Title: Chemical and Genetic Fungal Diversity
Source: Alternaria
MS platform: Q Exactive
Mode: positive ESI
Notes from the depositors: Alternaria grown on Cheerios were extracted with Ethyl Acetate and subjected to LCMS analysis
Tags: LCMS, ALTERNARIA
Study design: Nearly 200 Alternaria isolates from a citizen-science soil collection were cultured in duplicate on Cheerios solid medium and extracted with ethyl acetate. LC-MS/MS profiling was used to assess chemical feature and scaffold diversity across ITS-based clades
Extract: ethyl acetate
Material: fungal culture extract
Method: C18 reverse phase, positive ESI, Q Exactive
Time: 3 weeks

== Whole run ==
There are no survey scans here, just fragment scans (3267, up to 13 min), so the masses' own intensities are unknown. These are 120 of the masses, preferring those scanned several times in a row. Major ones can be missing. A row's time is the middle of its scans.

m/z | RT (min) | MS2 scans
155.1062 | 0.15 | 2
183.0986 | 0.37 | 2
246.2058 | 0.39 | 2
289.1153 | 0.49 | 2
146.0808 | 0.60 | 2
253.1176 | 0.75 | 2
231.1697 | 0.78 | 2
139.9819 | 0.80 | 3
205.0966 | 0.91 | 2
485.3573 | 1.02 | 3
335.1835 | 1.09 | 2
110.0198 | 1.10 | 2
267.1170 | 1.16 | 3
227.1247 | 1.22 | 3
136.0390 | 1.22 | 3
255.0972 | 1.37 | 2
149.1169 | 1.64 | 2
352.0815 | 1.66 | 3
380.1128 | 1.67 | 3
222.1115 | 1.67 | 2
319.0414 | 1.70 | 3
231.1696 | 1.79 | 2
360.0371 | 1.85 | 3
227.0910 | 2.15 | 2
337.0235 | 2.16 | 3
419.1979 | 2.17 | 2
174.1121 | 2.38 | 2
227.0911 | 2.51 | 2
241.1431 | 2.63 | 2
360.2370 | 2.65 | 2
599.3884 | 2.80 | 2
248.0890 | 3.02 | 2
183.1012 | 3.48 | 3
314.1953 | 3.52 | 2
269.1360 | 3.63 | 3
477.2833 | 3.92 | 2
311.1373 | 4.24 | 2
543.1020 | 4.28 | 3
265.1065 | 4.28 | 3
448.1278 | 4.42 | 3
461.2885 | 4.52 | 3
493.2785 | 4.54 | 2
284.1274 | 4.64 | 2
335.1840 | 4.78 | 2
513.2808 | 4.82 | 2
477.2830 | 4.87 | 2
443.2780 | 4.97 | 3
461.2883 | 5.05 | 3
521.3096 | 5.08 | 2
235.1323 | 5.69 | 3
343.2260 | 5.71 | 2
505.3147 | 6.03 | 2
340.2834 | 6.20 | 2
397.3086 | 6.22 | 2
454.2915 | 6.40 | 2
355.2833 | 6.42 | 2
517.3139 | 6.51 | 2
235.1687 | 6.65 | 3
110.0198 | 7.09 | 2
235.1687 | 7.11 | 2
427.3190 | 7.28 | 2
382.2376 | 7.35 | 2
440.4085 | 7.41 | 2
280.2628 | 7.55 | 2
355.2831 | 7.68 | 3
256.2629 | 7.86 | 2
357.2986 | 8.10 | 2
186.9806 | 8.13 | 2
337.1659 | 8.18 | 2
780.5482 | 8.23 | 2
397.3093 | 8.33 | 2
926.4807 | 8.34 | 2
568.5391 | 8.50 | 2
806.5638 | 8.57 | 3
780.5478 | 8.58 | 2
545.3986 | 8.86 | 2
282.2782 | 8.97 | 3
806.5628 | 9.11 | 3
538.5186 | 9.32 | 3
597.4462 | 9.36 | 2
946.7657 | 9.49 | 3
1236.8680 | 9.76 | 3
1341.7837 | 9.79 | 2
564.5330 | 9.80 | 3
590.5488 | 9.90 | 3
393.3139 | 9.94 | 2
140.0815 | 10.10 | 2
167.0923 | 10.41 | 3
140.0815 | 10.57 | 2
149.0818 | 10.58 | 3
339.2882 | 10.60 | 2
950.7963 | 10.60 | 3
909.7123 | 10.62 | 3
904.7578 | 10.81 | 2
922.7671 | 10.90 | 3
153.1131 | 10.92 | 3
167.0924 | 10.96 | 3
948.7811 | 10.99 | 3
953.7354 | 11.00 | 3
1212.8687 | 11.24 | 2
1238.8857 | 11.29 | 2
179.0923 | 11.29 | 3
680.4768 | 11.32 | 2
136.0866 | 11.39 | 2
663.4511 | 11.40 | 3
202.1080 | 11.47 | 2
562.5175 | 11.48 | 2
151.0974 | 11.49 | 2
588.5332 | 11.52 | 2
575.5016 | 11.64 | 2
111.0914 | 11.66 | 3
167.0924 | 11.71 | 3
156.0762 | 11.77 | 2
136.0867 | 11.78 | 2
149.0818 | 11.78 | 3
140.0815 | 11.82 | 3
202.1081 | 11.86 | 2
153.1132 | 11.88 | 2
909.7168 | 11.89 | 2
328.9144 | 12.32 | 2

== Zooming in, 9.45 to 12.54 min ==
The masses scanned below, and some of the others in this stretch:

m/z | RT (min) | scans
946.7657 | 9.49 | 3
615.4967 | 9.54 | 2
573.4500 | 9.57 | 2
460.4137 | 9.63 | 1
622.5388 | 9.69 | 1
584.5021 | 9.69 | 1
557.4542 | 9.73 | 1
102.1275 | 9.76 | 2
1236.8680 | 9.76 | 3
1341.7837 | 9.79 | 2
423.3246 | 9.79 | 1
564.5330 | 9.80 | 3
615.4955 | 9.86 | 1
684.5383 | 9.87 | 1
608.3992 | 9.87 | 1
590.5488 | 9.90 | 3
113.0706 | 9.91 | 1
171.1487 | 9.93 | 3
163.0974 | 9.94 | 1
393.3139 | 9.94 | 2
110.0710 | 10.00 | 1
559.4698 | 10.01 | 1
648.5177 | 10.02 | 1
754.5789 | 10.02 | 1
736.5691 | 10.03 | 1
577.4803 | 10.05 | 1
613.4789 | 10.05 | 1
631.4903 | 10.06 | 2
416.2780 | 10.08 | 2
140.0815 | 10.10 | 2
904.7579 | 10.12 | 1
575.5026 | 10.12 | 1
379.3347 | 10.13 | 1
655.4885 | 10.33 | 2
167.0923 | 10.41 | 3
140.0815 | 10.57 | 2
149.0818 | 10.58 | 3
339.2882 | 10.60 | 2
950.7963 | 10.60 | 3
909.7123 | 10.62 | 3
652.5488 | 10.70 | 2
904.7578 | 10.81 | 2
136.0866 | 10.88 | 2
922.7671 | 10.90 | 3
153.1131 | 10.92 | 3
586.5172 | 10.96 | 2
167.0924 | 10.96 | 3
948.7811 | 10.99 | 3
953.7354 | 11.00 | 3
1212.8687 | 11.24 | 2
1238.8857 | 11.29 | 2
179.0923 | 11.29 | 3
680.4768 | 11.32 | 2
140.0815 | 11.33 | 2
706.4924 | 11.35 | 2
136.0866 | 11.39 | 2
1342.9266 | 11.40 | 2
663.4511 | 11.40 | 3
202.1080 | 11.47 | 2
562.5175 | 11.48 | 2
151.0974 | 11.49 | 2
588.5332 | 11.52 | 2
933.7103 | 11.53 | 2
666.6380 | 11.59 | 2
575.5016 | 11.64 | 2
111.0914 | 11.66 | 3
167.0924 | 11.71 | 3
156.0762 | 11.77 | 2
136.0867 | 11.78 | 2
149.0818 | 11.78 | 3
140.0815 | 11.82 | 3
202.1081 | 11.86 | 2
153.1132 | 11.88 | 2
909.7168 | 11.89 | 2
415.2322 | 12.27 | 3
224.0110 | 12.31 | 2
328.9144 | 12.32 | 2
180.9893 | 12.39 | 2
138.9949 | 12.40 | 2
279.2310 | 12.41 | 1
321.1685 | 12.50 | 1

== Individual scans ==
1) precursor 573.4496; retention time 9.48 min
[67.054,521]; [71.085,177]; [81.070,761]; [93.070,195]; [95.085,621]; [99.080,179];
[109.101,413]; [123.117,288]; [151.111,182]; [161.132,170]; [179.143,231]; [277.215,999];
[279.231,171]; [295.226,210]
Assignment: Best ion formula, uncertain: C36H61O5+.
Assigned peaks: 67.054: C5H7+ | 71.085: C5H11+ | 81.070: C6H9+ | 93.070: C7H9+ | 95.085: C7H11+ | 99.080: C6H11O+ | 109.101: C8H13+ | 123.117: C9H15+ | 151.111: C10H15O+ | 161.132: C12H17+ | 179.143: C12H19O+ | 277.215: C18H29O2+ | 279.231: C18H31O2+ | 295.226: C18H31O3+

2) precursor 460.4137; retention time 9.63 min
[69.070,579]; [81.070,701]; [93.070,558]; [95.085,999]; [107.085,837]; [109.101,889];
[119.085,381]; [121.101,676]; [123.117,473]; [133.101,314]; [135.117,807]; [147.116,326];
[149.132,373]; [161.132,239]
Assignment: C30H54NO2+; most likely C30H50O2 as [M+NH4]+. No structure assigned. Likely class: Prenol lipids.
Ranked candidates for C30H50O2 [M+NH4]+: 0.20 diepoxysqualene, CC(=CCCC=C(C)CCC=C(C)CCC1OC1(C)C)CCC=C(C)CCC1OC1(C)C | 0.03 CC(=CCCC=C(C)CCC1OC1(C)C)CCC=C(C)CCC=C(C)CCC1OC1(C)C | 0.77 other
Assigned peaks: 69.070: C5H9+ | 81.070: C6H9+ | 93.070: C7H9+ | 95.085: C7H11+ | 107.085: C8H11+ | 109.101: C8H13+ | 119.085: C9H11+ | 123.117: C9H15+ | 133.101: C10H13+ | 135.117: C10H15+ | 147.116: C11H15+ | 149.132: C11H17+ | 161.132: C12H17+

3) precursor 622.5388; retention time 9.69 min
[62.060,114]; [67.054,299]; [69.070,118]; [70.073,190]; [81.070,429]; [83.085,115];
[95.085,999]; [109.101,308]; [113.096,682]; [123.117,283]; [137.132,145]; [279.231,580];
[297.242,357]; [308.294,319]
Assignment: Composition C38H72NO5+; not identified further.
Assigned peaks: 62.060: C2H8NO+ | 67.054: C5H7+ | 69.070: C5H9+ | 81.070: C6H9+ | 83.085: C6H11+ | 95.085: C7H11+ | 109.101: C8H13+ | 113.096: C7H13O+ | 123.117: C9H15+ | 137.132: C10H17+ | 279.231: C18H31O2+ | 297.242: C18H33O3+ | 308.294: C20H38NO+

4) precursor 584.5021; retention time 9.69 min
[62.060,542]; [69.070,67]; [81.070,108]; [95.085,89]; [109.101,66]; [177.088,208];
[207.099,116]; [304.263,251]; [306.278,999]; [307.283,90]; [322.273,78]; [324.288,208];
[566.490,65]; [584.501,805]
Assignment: Best ion formula, uncertain: C38H66NO3+.
Ranked candidates for C38H65NO3 [M+H]+: 0.10 CCC=CCC=CCC=CCCCCCCCC(=O)OCCNC(=O)CCCCCCCC=CCC=CCCCCC (in silico) | 0.05 CCC=CCC=CCC=CCCCCCCCC(=O)N(CCO)C(=O)CCCCCCCC=CCC=CCCCCC (in silico) | 0.85 other
Assigned peaks: 62.060: C2H8NO+ | 69.070: C5H9+ | 81.070: C6H9+ | 95.085: C7H11+ | 109.101: C8H13+ | 304.263: C20H34NO+ | 306.278: C20H36NO+ | 322.273: C20H36NO2+ | 324.288: C20H38NO2+ | 566.490: C38H64NO2+ (H2O lost) | 584.501: C38H66NO3+ (precursor)

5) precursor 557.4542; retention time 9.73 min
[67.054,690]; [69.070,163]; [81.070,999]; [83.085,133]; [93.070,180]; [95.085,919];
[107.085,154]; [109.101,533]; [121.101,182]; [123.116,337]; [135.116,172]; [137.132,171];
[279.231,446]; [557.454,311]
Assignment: Composition C36H61O4+; not identified further. Likely class: Fatty Acyls.
Assigned peaks: 67.054: C5H7+ | 69.070: C5H9+ | 81.070: C6H9+ | 83.085: C6H11+ | 93.070: C7H9+ | 95.085: C7H11+ | 107.085: C8H11+ | 109.101: C8H13+ | 123.116: C9H15+ | 135.116: C10H15+ | 137.132: C10H17+ | 279.231: C18H31O2+ | 557.454: C36H61O4+ (precursor)

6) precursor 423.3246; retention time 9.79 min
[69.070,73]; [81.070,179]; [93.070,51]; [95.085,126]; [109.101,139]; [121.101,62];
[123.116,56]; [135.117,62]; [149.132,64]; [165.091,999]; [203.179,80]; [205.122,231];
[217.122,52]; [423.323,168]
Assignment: Composition C29H43O2+; not identified further.
Assigned peaks: 69.070: C5H9+ | 81.070: C6H9+ | 93.070: C7H9+ | 95.085: C7H11+ | 109.101: C8H13+ | 123.116: C9H15+ | 135.117: C10H15+ | 149.132: C11H17+ | 165.091: C10H13O2+ | 203.179: C15H23+ | 205.122: C13H17O2+ | 217.122: C14H17O2+ | 423.323: C29H43O2+ (precursor)

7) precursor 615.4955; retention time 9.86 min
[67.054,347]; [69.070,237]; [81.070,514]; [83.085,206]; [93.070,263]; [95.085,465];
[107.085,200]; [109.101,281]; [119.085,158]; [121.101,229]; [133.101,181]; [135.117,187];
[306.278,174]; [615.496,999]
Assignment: C39H67O5+; most likely C39H66O5 as [M+H]+. No structure assigned. Likely class: Glycerolipids.
Assigned peaks: 67.054: C5H7+ | 69.070: C5H9+ | 81.070: C6H9+ | 83.085: C6H11+ | 93.070: C7H9+ | 95.085: C7H11+ | 107.085: C8H11+ | 109.101: C8H13+ | 119.085: C9H11+ | 133.101: C10H13+ | 135.117: C10H15+ | 615.496: C39H67O5+ (precursor)

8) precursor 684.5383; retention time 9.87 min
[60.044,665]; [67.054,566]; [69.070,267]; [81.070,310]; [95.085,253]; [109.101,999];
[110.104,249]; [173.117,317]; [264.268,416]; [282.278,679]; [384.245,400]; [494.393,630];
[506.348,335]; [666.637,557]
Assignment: hexosylceramide; HexCer 18:1;O2/15:1; C39H73NO8; [M+H]+. Double-bond positions are not determined.
Assigned peaks: 60.044: C2H6NO+ | 67.054: C5H7+ | 69.070: C5H9+ | 81.070: C6H9+ | 95.085: C7H11+ | 109.101: C8H13+ | 173.117: C9H17O3+ | 264.268: C18H34N+ | 282.278: C18H36NO+

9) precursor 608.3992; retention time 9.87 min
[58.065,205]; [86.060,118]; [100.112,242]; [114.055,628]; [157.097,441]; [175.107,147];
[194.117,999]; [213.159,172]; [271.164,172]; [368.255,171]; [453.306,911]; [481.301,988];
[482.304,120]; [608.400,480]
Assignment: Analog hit: Destruxin B | CCC(C)C1NC(=O)C2CCCN2C(=O)C(CC(C)C)OC(=O)CCNC(=O)C(C)N(C)C(=O)C(C(C)C)N(C)C1=O | [M+H]+ | delta +14.0157 | +CH2. (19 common, 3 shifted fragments) So [M+H]+ of C31H53N5O7. The scaffold is a hypothesis.
Assigned peaks: 58.065: C3H8N+ | 86.060: C4H8NO+ | 100.112: C6H14N+ | 114.055: C5H8NO2+ | 157.097: C7H13N2O2+ | 175.107: C7H15N2O3+ | 194.117: C11H16NO2+ | 213.159: C11H21N2O2+ | 271.164: C13H23N2O4+ | 453.306: C23H41N4O5+ (C8H13NO2 lost) | 481.301: C24H41N4O6+ (C7H13NO lost) | 608.400: C31H54N5O7+ (precursor)

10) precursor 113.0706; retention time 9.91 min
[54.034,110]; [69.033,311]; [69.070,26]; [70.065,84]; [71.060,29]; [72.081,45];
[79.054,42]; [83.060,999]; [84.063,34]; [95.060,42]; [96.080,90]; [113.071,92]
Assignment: C5H9N2O+; most likely C5H8N2O as [M+H]+. No structure assigned.
Ranked candidates for C5H8N2O [M+H]+: 0.28 2H-pyrimidin-1-ylmethanol, OCN1C=CC=NC1 | 0.72 other
Assigned peaks: 54.034: C3H4N+ (C2H5NO lost) | 69.033: C4H5O+ (CH4N2 lost) | 70.065: C4H8N+ (HNCO lost) | 83.060: C4H7N2+ (CH2O lost) | 95.060: C5H7N2+ (H2O lost) | 113.071: C5H9N2O+ (precursor)

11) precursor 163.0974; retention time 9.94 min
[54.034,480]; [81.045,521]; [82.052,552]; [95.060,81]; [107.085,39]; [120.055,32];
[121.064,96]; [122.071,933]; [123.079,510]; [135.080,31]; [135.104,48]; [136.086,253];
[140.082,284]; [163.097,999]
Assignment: Composition C8H11N4+; not identified further.
Assigned peaks: 54.034: C3H4N+ (C5H7N3 lost) | 81.045: C4H5N2+ (C4H6N2 lost) | 95.060: C5H7N2+ (C3H4N2 lost) | 121.064: C6H7N3+• | 122.071: C6H8N3+ (C2H3N lost) | 123.079: C6H9N3+• | 136.086: C7H10N3+ (HCN lost) | 163.097: C8H11N4+ (precursor)

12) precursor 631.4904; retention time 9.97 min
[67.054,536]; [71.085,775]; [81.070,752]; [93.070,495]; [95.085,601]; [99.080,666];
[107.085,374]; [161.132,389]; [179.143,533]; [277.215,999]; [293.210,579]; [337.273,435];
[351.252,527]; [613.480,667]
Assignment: Composition C39H67O6+; not identified further. Likely class: Glycerolipids.
Assigned peaks: 67.054: C5H7+ | 71.085: C5H11+ | 81.070: C6H9+ | 93.070: C7H9+ | 95.085: C7H11+ | 99.080: C6H11O+ | 107.085: C8H11+ | 161.132: C12H17+ | 179.143: C12H19O+ | 277.215: C18H29O2+ | 293.210: C18H29O3+ | 337.273: C21H37O3+ | 351.252: C21H35O4+ | 613.480: C39H65O5+ (H2O lost)

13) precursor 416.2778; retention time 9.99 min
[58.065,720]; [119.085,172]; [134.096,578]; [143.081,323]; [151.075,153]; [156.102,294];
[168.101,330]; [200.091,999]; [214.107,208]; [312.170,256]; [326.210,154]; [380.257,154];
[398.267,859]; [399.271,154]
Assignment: C25H38NO4+; most likely C25H37NO4 as [M+H]+. No structure assigned.
Ranked candidates for C25H37NO4 [M+H]+: 0.27 CC1CC(C)C2C(C=CC(C3(C)OC3C)C2C(=O)C2=C(O)C(C(C)C)N(C)C2=O)C1 | 0.73 other
Assigned peaks: 58.065: C3H8N+ | 119.085: C9H11+ | 134.096: C9H12N+ | 151.075: C9H11O2+ | 156.102: C8H14NO2+ | 168.101: C9H14NO2+ | 200.091: C9H14NO4+ | 214.107: C10H16NO4+ | 326.210: C21H28NO2+ (C4H10O2 lost) | 380.257: C25H34NO2+ (2 H2O lost) | 398.267: C25H36NO3+ (H2O lost)

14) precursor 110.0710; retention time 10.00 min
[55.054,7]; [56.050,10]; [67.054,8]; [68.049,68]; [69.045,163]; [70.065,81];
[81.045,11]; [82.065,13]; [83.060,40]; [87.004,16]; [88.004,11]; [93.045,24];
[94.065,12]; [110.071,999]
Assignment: Composition C5H8N3+; not identified further.
Assigned peaks: 55.054: C4H7+ (CHN3 lost) | 56.050: C3H6N+ (C2H2N2 lost) | 68.049: C4H6N+ (CH2N2 lost) | 69.045: C3H5N2+ (C2H3N lost) | 70.065: C4H8N+ (CN2 lost) | 81.045: C4H5N2+ (CH3N lost) | 83.060: C4H7N2+ (HCN lost) | 93.045: C5H5N2+ (NH3 lost) | 110.071: C5H8N3+ (precursor)

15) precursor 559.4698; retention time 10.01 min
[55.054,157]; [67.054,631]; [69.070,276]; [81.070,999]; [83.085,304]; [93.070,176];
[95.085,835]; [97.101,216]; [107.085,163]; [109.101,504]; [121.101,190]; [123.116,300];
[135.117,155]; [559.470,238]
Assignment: Best ion formula, uncertain: C36H63O4+.
Assigned peaks: 55.054: C4H7+ | 67.054: C5H7+ | 69.070: C5H9+ | 81.070: C6H9+ | 83.085: C6H11+ | 93.070: C7H9+ | 95.085: C7H11+ | 97.101: C7H13+ | 107.085: C8H11+ | 109.101: C8H13+ | 123.116: C9H15+ | 135.117: C10H15+ | 559.470: C36H63O4+ (precursor)

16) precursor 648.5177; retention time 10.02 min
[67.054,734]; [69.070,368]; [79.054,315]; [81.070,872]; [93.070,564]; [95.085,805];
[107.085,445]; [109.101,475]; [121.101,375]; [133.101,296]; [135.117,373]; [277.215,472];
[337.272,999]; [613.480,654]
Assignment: Composition C39H70NO6+; not identified further.
Assigned peaks: 67.054: C5H7+ | 69.070: C5H9+ | 79.054: C6H7+ | 81.070: C6H9+ | 93.070: C7H9+ | 95.085: C7H11+ | 107.085: C8H11+ | 109.101: C8H13+ | 133.101: C10H13+ | 135.117: C10H15+ | 277.215: C18H29O2+ | 337.272: C21H37O3+ | 613.480: C39H65O5+ (H2O + NH3 lost)

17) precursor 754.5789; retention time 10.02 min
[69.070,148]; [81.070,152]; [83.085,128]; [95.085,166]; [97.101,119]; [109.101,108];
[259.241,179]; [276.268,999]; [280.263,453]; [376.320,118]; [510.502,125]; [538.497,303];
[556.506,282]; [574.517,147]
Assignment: C43H80NO9+; most likely C43H79NO9 as [M+H]+. No structure assigned.
Assigned peaks: 69.070: C5H9+ | 81.070: C6H9+ | 83.085: C6H11+ | 95.085: C7H11+ | 97.101: C7H13+ | 109.101: C8H13+ | 259.241: C19H31+ | 276.268: C19H34N+ | 280.263: C18H34NO+ | 376.320: C24H42NO2+ | 510.502: C36H64N+ | 556.506: C37H66NO2+ (C6H14O7 lost) | 574.517: C37H68NO3+ (C6H12O6 lost)

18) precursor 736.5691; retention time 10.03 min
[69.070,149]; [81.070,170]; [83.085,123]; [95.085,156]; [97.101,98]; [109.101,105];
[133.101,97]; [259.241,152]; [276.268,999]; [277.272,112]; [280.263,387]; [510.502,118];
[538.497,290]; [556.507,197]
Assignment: Comes out with scan 17, and together they fit one molecule, C43H79NO9, as [M+H]+ there and [M+H-H2O]+ here. The ion is then C43H78NO8+.
Assigned peaks: 69.070: C5H9+ | 81.070: C6H9+ | 83.085: C6H11+ | 95.085: C7H11+ | 97.101: C7H13+ | 109.101: C8H13+ | 133.101: C10H13+ | 259.241: C19H31+ | 276.268: C19H34N+ | 280.263: C18H34NO+ | 510.502: C36H64N+ | 538.497: C37H64NO+ (C6H14O7 lost) | 556.507: C37H66NO2+ (C6H12O6 lost)

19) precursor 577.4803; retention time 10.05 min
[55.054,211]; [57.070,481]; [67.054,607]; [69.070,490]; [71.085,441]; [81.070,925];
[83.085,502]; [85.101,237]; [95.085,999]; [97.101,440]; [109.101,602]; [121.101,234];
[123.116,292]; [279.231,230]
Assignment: Best ion formula, uncertain: C36H65O5+. Another ion of the same compound would help confirm this.
Assigned peaks: 55.054: C4H7+ | 57.070: C4H9+ | 67.054: C5H7+ | 69.070: C5H9+ | 71.085: C5H11+ | 81.070: C6H9+ | 83.085: C6H11+ | 85.101: C6H13+ | 95.085: C7H11+ | 97.101: C7H13+ | 109.101: C8H13+ | 123.116: C9H15+ | 279.231: C18H31O2+

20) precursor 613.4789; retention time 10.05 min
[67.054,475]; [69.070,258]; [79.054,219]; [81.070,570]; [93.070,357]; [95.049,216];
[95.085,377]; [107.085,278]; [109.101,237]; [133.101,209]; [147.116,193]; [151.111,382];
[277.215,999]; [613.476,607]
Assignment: Formula C39H64O5 ([M+H]+), rings plus double bonds: 8. No structure assigned.
Assigned peaks: 67.054: C5H7+ | 69.070: C5H9+ | 79.054: C6H7+ | 81.070: C6H9+ | 93.070: C7H9+ | 95.049: C6H7O+ | 95.085: C7H11+ | 107.085: C8H11+ | 109.101: C8H13+ | 133.101: C10H13+ | 147.116: C11H15+ | 151.111: C10H15O+ | 277.215: C18H29O2+ | 613.476: C39H65O5+ (precursor)

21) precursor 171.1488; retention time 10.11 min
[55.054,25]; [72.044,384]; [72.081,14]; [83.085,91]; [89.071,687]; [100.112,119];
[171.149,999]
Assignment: C9H19N2O+; most likely C9H18N2O as [M+H]+. No structure assigned.
Ranked candidates for C9H18N2O [M+H]+: 0.28 3-Cyclohexyl-1,1-dimethylurea, CN(C)C(=O)NC1CCCCC1 | 0.72 other
Assigned peaks: 72.044: C3H6NO+ (C6H13N lost) | 83.085: C6H11+ (C3H8N2O lost) | 89.071: C3H9N2O+ (C6H10 lost) | 100.112: C6H14N+ (C3H5NO lost) | 171.149: C9H19N2O+ (precursor)

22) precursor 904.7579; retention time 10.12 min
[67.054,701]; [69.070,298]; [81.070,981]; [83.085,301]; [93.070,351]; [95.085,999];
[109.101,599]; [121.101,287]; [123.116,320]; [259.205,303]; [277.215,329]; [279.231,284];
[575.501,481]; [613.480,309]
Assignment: Best ion formula, uncertain: C55H102NO8+.
Assigned peaks: 67.054: C5H7+ | 69.070: C5H9+ | 81.070: C6H9+ | 83.085: C6H11+ | 93.070: C7H9+ | 95.085: C7H11+ | 109.101: C8H13+ | 123.116: C9H15+ | 259.205: C18H27O+ | 277.215: C18H29O2+ | 279.231: C18H31O2+ | 575.501: C37H67O4+

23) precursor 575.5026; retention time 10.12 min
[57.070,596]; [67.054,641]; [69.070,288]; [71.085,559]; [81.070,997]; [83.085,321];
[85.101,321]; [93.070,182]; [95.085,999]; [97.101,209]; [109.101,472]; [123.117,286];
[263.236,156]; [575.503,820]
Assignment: Composition C37H67O4+; not identified further.
Assigned peaks: 57.070: C4H9+ | 67.054: C5H7+ | 69.070: C5H9+ | 71.085: C5H11+ | 81.070: C6H9+ | 83.085: C6H11+ | 85.101: C6H13+ | 93.070: C7H9+ | 95.085: C7H11+ | 97.101: C7H13+ | 109.101: C8H13+ | 123.117: C9H15+ | 263.236: C18H31O+ | 575.503: C37H67O4+ (precursor)

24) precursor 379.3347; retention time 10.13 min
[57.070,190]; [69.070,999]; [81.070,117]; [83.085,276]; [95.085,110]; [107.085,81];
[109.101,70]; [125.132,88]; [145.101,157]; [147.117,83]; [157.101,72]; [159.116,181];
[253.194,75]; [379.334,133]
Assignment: Composition C28H43+; not identified further. Likely class: Steroids and steroid derivatives.
Ranked candidates: 0.26 Ergosterol, CC(C)C(C)C=CC(C)C1CCC2C3=CC=C4CC(O)CCC4(C)C3CCC21C as [M+H-H2O]+ | 0.08 CC(C)C(C)C=CC(C)C1CCC2C3C(O)C=C4CC(O)CCC4(C)C3CCC12C as [M+H-2H2O]+ | 0.04 CC1=C(C=CC2=CCCC3(C)C2CCC3C(C)C=CC(C)C(C)C)CC(O)CC1 as [M+H-H2O]+ | 0.03 ergosta-7,22-diene-3beta,6beta-diol, CC(C)C(C)C=CC(C)C1CCC2C3=CC(O)C4CC(O)CCC4(C)C3CCC21C as [M+H-2H2O]+ | 0.59 other
Assigned peaks: 57.070: C4H9+ | 69.070: C5H9+ | 81.070: C6H9+ | 83.085: C6H11+ | 95.085: C7H11+ | 107.085: C8H11+ | 109.101: C8H13+ | 125.132: C9H17+ | 145.101: C11H13+ | 147.117: C11H15+ | 157.101: C12H13+ | 159.116: C12H15+ | 253.194: C19H25+ (C9H18 lost) | 379.334: C28H43+ (precursor)

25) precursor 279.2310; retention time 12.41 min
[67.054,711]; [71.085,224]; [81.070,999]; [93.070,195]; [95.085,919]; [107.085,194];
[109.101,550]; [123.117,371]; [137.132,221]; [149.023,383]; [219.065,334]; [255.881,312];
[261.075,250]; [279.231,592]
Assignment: Composition C18H31O2+; not identified further.
Assigned peaks: 67.054: C5H7+ | 71.085: C5H11+ | 81.070: C6H9+ (C12H22O2 lost) | 93.070: C7H9+ (C11H22O2 lost) | 95.085: C7H11+ (C11H20O2 lost) | 107.085: C8H11+ (C10H20O2 lost) | 109.101: C8H13+ (C10H18O2 lost) | 123.117: C9H15+ (C9H16O2 lost) | 137.132: C10H17+ (C8H14O2 lost) | 279.231: C18H31O2+ (precursor)

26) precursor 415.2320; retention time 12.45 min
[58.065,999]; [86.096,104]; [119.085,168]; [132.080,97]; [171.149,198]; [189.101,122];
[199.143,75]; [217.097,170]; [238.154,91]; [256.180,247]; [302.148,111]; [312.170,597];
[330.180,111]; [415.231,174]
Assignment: C22H30N4O4, seen as [M+H]+. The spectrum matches Tentoxin, O=C1NC(CC(C)C)C(=O)N(C)C(=Cc2ccccc2)C(=O)NCC(=O)N(C)C1C (MSI level 2). Regioisomers cannot be ruled out by MS2. Belongs to Organic acids and derivatives > Carboxylic acids and derivatives.
Assigned peaks: 58.065: C3H8N+ | 86.096: C5H12N+ | 132.080: C9H10N+ | 171.149: C9H19N2O+ | 189.101: C11H13N2O+ | 199.143: C10H19N2O2+ | 217.097: C12H13N2O2+ (C10H18N2O2 lost) | 238.154: C12H20N3O2+ (C10H11NO2 lost) | 256.180: C16H22N3+ (C6H9NO4 lost) | 312.170: C18H22N3O2+ (C4H9NO2 lost) | 330.180: C18H24N3O3+ (C4H7NO lost) | 415.231: C22H31N4O4+ (precursor)

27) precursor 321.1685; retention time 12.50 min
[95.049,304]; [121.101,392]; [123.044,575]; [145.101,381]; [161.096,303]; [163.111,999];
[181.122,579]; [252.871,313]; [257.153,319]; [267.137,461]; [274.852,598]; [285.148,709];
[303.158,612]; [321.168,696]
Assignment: C18H25O5+; most likely C18H24O5 as [M+H]+. No structure assigned.
Assigned peaks: 95.049: C6H7O+ | 123.044: C7H7O2+ (C11H18O3 lost) | 145.101: C11H13+ (C7H12O5 lost) | 161.096: C11H13O+ (C7H12O4 lost) | 163.111: C11H15O+ (C7H10O4 lost) | 181.122: C11H17O2+ (C7H8O3 lost) | 257.153: C17H21O2+ (CH2O2 + H2O lost) | 267.137: C18H19O2+ (3 H2O lost) | 285.148: C18H21O3+ (2 H2O lost) | 303.158: C18H23O4+ (H2O lost) | 321.168: C18H25O5+ (precursor)

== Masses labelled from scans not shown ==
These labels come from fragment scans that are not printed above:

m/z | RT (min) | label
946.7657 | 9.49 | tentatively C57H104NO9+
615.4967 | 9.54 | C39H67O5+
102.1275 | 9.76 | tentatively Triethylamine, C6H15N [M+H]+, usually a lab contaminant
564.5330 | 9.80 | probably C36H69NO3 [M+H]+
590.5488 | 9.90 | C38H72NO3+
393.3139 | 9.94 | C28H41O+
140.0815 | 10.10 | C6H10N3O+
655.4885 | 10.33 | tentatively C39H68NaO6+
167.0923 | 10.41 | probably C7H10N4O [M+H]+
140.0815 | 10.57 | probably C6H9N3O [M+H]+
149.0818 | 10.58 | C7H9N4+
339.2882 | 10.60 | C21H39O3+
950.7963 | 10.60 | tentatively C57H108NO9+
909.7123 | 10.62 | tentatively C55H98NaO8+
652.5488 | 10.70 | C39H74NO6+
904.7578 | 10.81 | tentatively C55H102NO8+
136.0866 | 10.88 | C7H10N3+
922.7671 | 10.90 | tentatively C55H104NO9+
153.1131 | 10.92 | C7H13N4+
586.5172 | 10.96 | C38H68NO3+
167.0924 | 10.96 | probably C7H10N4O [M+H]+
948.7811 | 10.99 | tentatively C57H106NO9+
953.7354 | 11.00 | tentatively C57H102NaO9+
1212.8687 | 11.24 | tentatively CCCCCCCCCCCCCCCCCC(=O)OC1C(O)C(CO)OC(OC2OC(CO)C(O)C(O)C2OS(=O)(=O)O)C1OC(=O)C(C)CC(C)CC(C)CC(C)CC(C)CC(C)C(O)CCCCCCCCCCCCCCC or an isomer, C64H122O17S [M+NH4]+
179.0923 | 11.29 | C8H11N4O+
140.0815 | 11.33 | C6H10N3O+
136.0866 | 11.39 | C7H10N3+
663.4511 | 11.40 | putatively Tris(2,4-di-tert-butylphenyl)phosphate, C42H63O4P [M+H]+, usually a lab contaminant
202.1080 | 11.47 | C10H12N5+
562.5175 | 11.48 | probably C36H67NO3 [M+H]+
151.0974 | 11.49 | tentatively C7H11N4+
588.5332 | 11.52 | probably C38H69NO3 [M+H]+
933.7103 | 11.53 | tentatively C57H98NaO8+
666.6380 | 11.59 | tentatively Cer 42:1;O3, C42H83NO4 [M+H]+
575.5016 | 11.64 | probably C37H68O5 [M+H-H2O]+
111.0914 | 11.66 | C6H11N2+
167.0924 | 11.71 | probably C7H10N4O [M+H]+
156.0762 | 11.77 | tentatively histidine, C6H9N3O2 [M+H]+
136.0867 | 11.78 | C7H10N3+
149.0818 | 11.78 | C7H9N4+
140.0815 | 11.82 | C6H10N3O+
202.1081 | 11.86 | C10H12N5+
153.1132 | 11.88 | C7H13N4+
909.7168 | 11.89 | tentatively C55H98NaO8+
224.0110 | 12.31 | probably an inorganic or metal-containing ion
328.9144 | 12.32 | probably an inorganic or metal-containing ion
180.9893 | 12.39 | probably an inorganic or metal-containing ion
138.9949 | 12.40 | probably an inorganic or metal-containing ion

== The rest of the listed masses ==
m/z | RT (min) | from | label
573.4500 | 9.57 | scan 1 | tentatively C36H61O5+
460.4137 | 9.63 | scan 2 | probably C30H50O2 [M+NH4]+
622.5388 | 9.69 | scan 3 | C38H72NO5+
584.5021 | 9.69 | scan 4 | tentatively C38H66NO3+
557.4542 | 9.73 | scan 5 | C36H61O4+
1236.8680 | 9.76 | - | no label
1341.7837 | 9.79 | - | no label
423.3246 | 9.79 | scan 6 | C29H43O2+
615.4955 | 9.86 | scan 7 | probably C39H66O5 [M+H]+
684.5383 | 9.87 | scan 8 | HexCer 18:1;O2/15:1, C39H73NO8 [M+H]+
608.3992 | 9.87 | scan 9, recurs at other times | probably C31H53N5O7 [M+H]+ (perhaps background, or a peak's tail)
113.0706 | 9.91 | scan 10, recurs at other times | probably C5H8N2O [M+H]+ (perhaps background, or a peak's tail)
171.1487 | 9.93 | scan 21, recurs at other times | probably C9H18N2O [M+H]+ (perhaps background, or a peak's tail)
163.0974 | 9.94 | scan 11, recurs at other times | C8H11N4+ (perhaps background, or a peak's tail)
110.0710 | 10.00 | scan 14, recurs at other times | C5H8N3+ (perhaps background, or a peak's tail)
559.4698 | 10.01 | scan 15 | tentatively C36H63O4+
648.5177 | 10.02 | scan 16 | C39H70NO6+
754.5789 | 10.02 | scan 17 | probably C43H79NO9 [M+H]+
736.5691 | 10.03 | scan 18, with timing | probably [M+H-H2O]+ of the molecule that gives 754.5789 (C43H79NO9)
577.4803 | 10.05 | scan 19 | tentatively C36H65O5+
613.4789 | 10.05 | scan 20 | probably C39H64O5 [M+H]+
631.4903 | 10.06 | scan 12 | C39H67O6+
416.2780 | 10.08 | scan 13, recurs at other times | probably C25H37NO4 [M+H]+ (perhaps background, or a peak's tail)
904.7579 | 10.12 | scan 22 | tentatively C55H102NO8+
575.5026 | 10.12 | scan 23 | C37H67O4+
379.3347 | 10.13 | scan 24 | C28H43+
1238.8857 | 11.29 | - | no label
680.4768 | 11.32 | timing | probably [M+NH4]+ of the molecule that gives 663.4511 (putatively Tris(2,4-di-tert-butylphenyl)phosphate), usually a lab contaminant
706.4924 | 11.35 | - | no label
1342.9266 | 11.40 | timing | probably [2M+NH4]+ of the molecule that gives 663.4511 (putatively Tris(2,4-di-tert-butylphenyl)phosphate), usually a lab contaminant
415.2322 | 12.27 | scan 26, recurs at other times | putatively Tentoxin or an isomer, C22H30N4O4 [M+H]+ (perhaps background, or a peak's tail)
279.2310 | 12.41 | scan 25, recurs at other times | C18H31O2+ (perhaps background, or a peak's tail)
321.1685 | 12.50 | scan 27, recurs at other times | probably C18H24O5 [M+H]+ (perhaps background, or a peak's tail)

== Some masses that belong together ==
- At 10.02 min, 2 masses probably come from one molecule, C43H79NO9: 754.5789 [M+H]+ and 736.5691 [M+H-H2O]+.
- At 11.40 min, 3 masses probably come from one molecule, putatively Tris(2,4-di-tert-butylphenyl)phosphate (C42H63O4P), usually a lab contaminant: 663.4511 [M+H]+, 680.4768 [M+NH4]+ and 1342.9266 [2M+NH4]+.